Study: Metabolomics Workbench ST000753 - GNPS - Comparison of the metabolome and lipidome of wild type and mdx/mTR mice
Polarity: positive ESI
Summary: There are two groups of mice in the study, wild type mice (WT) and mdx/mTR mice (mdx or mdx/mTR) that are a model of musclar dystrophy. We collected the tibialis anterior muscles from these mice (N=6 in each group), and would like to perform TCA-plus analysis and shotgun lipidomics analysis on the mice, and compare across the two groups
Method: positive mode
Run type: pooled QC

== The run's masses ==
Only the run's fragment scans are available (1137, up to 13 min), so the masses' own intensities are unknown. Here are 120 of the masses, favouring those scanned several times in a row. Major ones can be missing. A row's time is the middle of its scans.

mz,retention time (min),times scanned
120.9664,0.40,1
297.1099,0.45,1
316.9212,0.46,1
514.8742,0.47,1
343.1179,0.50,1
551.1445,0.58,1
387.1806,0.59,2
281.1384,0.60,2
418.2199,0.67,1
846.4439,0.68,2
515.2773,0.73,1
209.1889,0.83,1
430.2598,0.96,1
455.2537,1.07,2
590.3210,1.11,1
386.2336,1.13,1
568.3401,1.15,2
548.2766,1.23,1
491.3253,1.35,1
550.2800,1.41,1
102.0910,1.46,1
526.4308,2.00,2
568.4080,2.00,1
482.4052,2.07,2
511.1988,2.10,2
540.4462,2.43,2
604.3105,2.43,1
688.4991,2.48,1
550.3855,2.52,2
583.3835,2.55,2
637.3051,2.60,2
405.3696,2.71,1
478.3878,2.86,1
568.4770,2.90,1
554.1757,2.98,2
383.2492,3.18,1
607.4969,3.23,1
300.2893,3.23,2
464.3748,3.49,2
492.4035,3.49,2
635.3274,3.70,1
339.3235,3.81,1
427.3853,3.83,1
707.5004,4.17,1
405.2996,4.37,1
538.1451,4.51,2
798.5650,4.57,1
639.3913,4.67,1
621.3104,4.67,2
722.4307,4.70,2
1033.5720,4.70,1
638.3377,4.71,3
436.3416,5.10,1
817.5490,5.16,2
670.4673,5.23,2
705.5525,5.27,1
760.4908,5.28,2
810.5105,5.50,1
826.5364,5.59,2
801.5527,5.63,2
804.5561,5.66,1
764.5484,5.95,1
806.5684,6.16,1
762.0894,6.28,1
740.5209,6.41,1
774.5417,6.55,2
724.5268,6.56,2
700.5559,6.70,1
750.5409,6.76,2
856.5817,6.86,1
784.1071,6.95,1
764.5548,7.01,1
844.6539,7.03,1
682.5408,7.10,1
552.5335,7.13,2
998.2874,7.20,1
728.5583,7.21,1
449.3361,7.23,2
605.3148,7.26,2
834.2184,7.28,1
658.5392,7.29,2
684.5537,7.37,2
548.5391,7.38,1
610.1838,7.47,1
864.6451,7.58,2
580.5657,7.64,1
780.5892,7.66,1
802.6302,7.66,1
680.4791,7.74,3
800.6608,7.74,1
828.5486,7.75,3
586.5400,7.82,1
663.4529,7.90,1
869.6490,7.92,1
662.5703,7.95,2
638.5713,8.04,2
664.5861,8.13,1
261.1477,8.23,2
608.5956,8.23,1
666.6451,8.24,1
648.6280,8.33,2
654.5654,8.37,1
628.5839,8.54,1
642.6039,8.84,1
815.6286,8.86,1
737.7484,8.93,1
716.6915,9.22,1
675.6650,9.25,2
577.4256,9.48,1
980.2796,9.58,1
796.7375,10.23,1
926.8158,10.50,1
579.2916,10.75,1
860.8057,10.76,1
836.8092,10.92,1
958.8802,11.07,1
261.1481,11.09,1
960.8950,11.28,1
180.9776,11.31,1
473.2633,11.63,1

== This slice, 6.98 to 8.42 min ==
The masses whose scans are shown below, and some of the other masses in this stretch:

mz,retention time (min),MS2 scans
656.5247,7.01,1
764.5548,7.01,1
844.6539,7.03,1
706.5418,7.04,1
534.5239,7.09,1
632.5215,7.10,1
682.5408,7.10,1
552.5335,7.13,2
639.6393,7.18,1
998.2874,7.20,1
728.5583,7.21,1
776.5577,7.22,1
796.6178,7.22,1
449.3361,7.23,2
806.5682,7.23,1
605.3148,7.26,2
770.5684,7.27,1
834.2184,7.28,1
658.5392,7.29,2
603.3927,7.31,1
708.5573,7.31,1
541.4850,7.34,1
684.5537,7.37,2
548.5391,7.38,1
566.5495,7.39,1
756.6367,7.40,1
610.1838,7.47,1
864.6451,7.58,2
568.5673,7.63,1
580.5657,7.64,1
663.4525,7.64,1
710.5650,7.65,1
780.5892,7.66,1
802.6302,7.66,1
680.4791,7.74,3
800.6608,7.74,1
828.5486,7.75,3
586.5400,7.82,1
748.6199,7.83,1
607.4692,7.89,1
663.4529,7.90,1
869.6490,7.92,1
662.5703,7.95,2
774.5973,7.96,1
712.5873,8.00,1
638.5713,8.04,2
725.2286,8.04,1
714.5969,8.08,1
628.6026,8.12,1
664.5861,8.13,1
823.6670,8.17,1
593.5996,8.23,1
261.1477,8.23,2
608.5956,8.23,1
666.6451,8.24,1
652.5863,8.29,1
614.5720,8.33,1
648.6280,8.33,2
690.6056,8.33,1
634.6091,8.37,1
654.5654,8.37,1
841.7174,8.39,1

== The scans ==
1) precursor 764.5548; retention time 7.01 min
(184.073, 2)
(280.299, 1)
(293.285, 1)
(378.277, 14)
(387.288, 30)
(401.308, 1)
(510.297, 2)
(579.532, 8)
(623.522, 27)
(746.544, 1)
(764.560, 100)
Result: The ion is C44H79NO7P+. Likely class: Glycerophospholipids.
Fragment ions:
- 184.073: C5H15NO4P+
- 387.288: C25H39O3+
- 510.297: C27H45NO6P+
- 579.532: C37H71O4+ (C7H8NO3P lost)
- 764.560: C44H79NO7P+ (precursor)

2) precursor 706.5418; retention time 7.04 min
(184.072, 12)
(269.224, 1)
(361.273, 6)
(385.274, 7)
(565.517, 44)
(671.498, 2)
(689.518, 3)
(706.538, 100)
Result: The ion is C38H77NO8P+.
Fragment ions:
- 184.072: C5H15NO4P+
- 361.273: C23H37O3+
- 385.274: C25H37O3+
- 565.517: C36H69O4+ (C2H8NO4P lost)
- 671.498: C38H72O7P+ (H2O + NH3 lost)
- 706.538: C38H77NO8P+ (precursor)

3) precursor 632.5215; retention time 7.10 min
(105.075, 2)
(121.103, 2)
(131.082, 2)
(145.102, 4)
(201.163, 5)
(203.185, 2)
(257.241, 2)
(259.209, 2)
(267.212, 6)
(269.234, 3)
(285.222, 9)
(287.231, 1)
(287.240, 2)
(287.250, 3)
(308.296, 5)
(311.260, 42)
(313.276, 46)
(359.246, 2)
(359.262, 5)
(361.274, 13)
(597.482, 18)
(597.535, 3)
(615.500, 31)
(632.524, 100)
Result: The ion is C39H70NO5+. Likely class: Glycerolipids.
Fragment ions:
- 201.163: C15H21+
- 267.212: C20H27+
- 285.222: C20H29O+
- 308.296: C20H38NO+
- 311.260: C19H35O3+
- 313.276: C22H35N+•
- 361.274: C23H37O3+
- 615.500: C39H67O5+ (NH3 lost)
- 632.524: C39H70NO5+ (precursor)

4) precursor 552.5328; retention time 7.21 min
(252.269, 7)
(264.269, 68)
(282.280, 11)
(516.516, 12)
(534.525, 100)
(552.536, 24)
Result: The fragments point to ceramide: Cer 18:1;O2/17:0, C35H69NO3, [M+H]+.
Fragment ions:
- 252.269: C17H34N+
- 264.269: C18H34N+
- 282.280: C18H36NO+
- 516.516: C35H66NO+ (2 H2O lost)
- 534.525: C35H68NO2+ (H2O lost)
- 552.536: C35H70NO3+ (precursor)

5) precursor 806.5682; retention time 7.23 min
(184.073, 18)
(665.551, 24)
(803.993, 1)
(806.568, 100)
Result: The ion is C46H81NO8P+.
Fragment ions:
- 184.073: C5H15NO4P+
- 665.551: C44H73O4+ (C2H8NO4P lost)
- 806.568: C46H81NO8P+ (precursor)

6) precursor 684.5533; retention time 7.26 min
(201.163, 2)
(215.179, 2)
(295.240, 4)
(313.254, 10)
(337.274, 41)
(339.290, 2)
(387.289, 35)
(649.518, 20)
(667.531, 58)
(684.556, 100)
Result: Level 3: DG 18:2_22:5 | C43H70O5 | [M+NH4]+.
Fragment ions:
- 313.254: C22H33O+
- 337.274: C21H37O3+
- 387.289: C25H39O3+
- 649.518: C43H69O4+ (H2O + NH3 lost)
- 667.531: C43H71O5+ (NH3 lost)
- 684.556: C43H74NO5+ (precursor)

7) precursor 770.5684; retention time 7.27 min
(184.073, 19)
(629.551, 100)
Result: The ion is C43H81NO8P+.
Fragment ions:
- 184.073: C5H15NO4P+
- 629.551: C41H73O4+ (C2H8NO4P lost)

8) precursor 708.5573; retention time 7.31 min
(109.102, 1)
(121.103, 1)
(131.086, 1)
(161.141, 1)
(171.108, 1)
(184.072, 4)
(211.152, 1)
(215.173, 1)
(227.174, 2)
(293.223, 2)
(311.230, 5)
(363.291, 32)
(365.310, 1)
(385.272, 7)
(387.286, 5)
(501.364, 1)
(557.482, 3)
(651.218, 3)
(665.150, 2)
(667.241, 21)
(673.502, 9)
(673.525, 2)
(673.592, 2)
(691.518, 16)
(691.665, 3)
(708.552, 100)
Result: Best ion formula, uncertain: C45H74NO5+. A better scan would help confirm this.

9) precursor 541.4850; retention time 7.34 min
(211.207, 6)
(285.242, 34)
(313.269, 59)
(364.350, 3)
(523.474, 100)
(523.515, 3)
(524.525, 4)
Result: Likely formula C33H64O5 ([M+H]+, ion C33H65O5+). Likely class: Glycerolipids.
Fragment ions:
- 211.207: C14H27O+
- 285.242: C17H33O3+
- 523.474: C33H63O4+ (H2O lost)

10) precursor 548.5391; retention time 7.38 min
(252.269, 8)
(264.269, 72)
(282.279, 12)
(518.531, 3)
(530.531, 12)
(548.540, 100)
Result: The ion is C36H70NO2+. Likely class: Sphingolipids.
Fragment ions:
- 252.269: C17H34N+
- 264.269: C18H34N+
- 282.279: C18H36NO+
- 518.531: C35H68NO+ (CH2O lost)
- 530.531: C36H68NO+ (H2O lost)
- 548.540: C36H70NO2+ (precursor)

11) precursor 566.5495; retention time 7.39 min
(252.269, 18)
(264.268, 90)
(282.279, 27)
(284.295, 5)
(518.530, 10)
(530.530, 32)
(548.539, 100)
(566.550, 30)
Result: Lipid: Cer 18:1;O2/18:0 (C36H71NO3, [M+H]+).
Fragment ions:
- 252.269: C17H34N+
- 264.268: C18H34N+
- 282.279: C18H36NO+
- 284.295: C18H38NO+
- 518.530: C35H68NO+ (CH4O2 lost)
- 530.530: C36H68NO+ (2 H2O lost)
- 548.539: C36H70NO2+ (H2O lost)
- 566.550: C36H72NO3+ (precursor)

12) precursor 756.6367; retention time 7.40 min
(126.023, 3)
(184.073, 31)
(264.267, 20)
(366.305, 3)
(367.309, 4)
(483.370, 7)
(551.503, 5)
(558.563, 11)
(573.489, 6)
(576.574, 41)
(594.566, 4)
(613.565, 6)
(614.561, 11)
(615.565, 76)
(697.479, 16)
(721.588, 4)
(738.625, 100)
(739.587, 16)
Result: Precursor loses H2O to 738.625, C6H12O6 to 576.574. No confident formula. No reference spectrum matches.

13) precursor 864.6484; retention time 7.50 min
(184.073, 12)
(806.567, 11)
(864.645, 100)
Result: Best ion formula, uncertain: C50H91NO8P+.
Fragment ions:
- 184.073: C5H15NO4P+
- 806.567: C46H81NO8P+ (C4H10 lost)
- 864.645: C50H91NO8P+ (precursor)

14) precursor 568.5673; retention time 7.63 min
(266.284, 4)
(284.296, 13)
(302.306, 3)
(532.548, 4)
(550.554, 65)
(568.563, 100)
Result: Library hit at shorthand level: Cer 36:0;O2 | C36H73NO3 | [M+H]+.
Fragment ions:
- 266.284: C18H36N+
- 284.296: C18H38NO+
- 302.306: C18H40NO2+
- 532.548: C36H70NO+ (2 H2O lost)
- 550.554: C36H72NO2+ (H2O lost)
- 568.563: C36H74NO3+ (precursor)

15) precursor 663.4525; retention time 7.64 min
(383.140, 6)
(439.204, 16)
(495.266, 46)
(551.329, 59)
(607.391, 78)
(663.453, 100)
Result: Neutral formula C42H63O4P ([M+H]+); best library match Tris(2,4-di-tert-butylphenyl)phosphate, SMILES O(c1ccc(C(C)(C)C)cc1C(C)(C)C)P(=O)(Oc1ccc(C(C)(C)C)cc1C(C)(C)C)Oc1ccc(C(C)(C)C)cc1C(C)(C)C.
Fragment ions:
- 383.140: C22H24O4P+
- 439.204: C26H32O4P+
- 495.266: C30H40O4P+ (C12H24 lost)
- 551.329: C34H48O4P+ (C8H16 lost)
- 607.391: C38H56O4P+ (C4H8 lost)
- 663.453: C42H64O4P+ (precursor)

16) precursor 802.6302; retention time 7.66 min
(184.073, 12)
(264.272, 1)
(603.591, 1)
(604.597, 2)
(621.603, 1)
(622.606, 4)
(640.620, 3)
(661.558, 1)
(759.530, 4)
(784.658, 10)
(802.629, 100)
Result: Lipid: PC 37:1 (C45H88NO8P, [M+H]+).
Fragment ions:
- 184.073: C5H15NO4P+
- 640.620: C40H82NO4+ (C5H7O4P lost)
- 802.629: C45H89NO8P+ (precursor)

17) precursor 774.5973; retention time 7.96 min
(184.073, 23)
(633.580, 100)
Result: The ion is C43H85NO8P+.
Fragment ions:
- 184.073: C5H15NO4P+
- 633.580: C41H77O4+ (C2H8NO4P lost)

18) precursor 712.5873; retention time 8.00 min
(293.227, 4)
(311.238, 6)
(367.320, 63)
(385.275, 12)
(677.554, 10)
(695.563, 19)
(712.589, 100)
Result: diacylglycerol; DG 20:1_22:6; C45H74O5; [M+NH4]+.
Fragment ions:
- 293.227: C22H29+
- 311.238: C22H31O+
- 367.320: C23H43O3+
- 385.275: C25H37O3+
- 677.554: C45H73O4+ (H2O + NH3 lost)
- 695.563: C45H75O5+ (NH3 lost)
- 712.589: C45H78NO5+ (precursor)

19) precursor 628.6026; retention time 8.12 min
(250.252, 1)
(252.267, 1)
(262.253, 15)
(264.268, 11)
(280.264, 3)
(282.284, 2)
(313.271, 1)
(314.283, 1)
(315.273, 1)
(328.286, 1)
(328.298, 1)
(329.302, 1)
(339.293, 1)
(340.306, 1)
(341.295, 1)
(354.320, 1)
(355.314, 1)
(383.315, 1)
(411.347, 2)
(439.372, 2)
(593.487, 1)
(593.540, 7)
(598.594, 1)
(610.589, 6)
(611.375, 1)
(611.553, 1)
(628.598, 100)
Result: The ion is C42H78NO2+.
Fragment ions:
- 250.252: C17H32N+
- 252.267: C17H34N+
- 262.253: C18H32N+
- 264.268: C18H34N+
- 280.264: C18H34NO+
- 314.283: C22H36N+
- 328.298: C23H38N+
- 598.594: C41H76NO+ (CH2O lost)
- 610.589: C42H76NO+ (H2O lost)
- 628.598: C42H78NO2+ (precursor)

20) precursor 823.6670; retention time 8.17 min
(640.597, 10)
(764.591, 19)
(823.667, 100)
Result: Likely formula C46H93N2O6P ([M+Na]+, ion C46H93N2NaO6P+). Likely class: Sphingolipids.
Fragment ions:
- 764.591: C43H84NNaO6P+ (C3H9N lost)
- 823.667: C46H93N2NaO6P+ (precursor)

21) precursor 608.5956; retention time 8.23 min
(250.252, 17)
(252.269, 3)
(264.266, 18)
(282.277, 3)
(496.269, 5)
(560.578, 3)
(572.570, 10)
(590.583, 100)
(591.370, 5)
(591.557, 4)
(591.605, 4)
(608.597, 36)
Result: Likely formula C39H77NO3 ([M+H]+, ion C39H78NO3+).
Fragment ions:
- 250.252: C17H32N+
- 590.583: C39H76NO2+ (H2O lost)
- 608.597: C39H78NO3+ (precursor)

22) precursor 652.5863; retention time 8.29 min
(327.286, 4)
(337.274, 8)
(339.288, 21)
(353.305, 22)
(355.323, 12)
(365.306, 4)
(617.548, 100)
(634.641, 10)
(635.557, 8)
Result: DG 37:2, C40H74O5, [M+NH4]+; diacylglycerol by its class-specific fragments. Sum composition; the individual chains are not resolved.
Fragment ions:
- 337.274: C21H37O3+
- 339.288: C21H39O3+
- 353.305: C22H41O3+
- 355.323: C25H41N+•
- 365.306: C23H41O3+
- 617.548: C40H73O4+ (H2O + NH3 lost)
- 635.557: C40H75O5+ (NH3 lost)

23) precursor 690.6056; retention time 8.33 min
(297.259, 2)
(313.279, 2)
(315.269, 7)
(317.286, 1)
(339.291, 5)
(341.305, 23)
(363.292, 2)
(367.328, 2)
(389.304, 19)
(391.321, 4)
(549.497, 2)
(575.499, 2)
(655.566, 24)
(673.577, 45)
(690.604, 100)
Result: The fragments point to diacylglycerol: DG 18:0_22:4, C43H76O5, [M+NH4]+.
Fragment ions:
- 297.259: C22H33+
- 315.269: C22H35O+
- 341.305: C21H41O3+
- 389.304: C25H41O3+
- 391.321: C25H43O3+
- 655.566: C43H75O4+ (H2O + NH3 lost)
- 673.577: C43H77O5+ (NH3 lost)
- 690.604: C43H80NO5+ (precursor)

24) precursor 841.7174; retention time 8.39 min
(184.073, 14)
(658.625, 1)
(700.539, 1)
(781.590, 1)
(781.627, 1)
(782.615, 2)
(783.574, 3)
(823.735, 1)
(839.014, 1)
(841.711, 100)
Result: Level 3: SM 44:2;O2 | C49H97N2O6P | [M+H]+.
Fragment ions:
- 184.073: C5H15NO4P+
- 841.711: C49H98N2O6P+ (precursor)

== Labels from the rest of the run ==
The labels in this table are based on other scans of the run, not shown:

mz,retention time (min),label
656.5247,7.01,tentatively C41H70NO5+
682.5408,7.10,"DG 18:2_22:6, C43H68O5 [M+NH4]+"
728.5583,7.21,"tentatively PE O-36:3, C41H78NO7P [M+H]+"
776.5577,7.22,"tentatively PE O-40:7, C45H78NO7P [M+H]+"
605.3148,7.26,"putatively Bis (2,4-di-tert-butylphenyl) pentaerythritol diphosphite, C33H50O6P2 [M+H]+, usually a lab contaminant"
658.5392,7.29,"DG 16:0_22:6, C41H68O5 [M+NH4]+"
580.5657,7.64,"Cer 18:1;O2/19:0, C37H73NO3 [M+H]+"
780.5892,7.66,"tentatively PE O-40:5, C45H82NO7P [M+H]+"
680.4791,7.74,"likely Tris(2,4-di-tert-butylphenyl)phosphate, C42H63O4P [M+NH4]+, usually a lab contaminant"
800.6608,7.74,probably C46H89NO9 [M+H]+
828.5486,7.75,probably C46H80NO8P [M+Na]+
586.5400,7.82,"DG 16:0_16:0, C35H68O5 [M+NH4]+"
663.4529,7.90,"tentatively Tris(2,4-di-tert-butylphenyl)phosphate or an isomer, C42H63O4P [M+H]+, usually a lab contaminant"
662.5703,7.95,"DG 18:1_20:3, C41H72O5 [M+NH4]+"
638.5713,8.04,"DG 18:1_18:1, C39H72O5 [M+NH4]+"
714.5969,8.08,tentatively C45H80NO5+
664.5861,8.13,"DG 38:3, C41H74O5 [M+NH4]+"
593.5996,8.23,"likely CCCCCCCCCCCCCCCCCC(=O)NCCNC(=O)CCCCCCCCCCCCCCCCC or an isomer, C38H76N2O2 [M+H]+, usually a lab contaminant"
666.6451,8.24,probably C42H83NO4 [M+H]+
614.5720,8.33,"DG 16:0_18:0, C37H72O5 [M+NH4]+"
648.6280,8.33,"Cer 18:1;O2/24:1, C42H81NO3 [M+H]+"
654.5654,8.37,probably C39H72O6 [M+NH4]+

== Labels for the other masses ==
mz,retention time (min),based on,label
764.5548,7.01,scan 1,C44H79NO7P+
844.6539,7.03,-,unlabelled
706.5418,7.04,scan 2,C38H77NO8P+
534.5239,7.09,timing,probably [M+H-H2O]+ of the molecule that gives 552.5335 (Cer 18:1;O2/17:0)
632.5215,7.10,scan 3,C39H70NO5+
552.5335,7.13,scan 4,"Cer 18:1;O2/17:0, C35H69NO3 [M+H]+"
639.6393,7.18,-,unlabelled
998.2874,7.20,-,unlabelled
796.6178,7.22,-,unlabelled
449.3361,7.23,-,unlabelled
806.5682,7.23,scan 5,C46H81NO8P+
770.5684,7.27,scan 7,C43H81NO8P+
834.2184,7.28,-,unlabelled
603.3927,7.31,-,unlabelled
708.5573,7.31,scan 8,tentatively C45H74NO5+
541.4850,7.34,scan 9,probably C33H64O5 [M+H]+
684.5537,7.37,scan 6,"DG 18:2_22:5, C43H70O5 [M+NH4]+"
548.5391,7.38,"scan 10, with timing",probably [M+H-H2O]+ of the molecule that gives 566.5495 (Cer 18:1;O2/18:0)
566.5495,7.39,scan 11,"Cer 18:1;O2/18:0, C36H71NO3 [M+H]+"
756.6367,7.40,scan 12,unlabelled
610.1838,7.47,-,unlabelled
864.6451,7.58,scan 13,tentatively C50H91NO8P+
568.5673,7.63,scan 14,"putatively Cer 36:0;O2, C36H73NO3 [M+H]+"
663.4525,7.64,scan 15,"putatively Tris(2,4-di-tert-butylphenyl)phosphate, C42H63O4P [M+H]+, usually a lab contaminant"
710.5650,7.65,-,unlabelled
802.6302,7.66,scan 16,"PC 37:1, C45H88NO8P [M+H]+"
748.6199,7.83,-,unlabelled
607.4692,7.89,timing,probably [M+K]+ of the molecule that gives 586.5400 (DG 16:0_16:0)
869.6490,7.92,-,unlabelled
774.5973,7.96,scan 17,C43H85NO8P+
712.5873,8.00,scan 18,"DG 20:1_22:6, C45H74O5 [M+NH4]+"
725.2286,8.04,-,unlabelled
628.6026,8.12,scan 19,C42H78NO2+
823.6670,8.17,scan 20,probably C46H93N2O6P [M+Na]+
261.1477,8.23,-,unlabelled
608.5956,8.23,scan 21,probably C39H77NO3 [M+H]+
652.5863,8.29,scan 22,"DG 37:2, C40H74O5 [M+NH4]+"
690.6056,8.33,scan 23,"DG 18:0_22:4, C43H76O5 [M+NH4]+"
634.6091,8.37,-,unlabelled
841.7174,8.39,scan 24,"SM 44:2;O2, C49H97N2O6P [M+H]+"

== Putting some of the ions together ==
- At 7.13 min, 2 masses probably come from one molecule, Cer 18:1;O2/17:0 (C35H69NO3): 552.5335 [M+H]+ and 534.5239 [M+H-H2O]+.
- At 7.39 min, 2 masses probably come from one molecule, Cer 18:1;O2/18:0 (C36H71NO3): 566.5495 [M+H]+ and 548.5391 [M+H-H2O]+.
- At 7.82 min, 2 masses probably come from one molecule, DG 16:0_16:0 (C35H68O5): 586.5400 [M+NH4]+ and 607.4692 [M+K]+.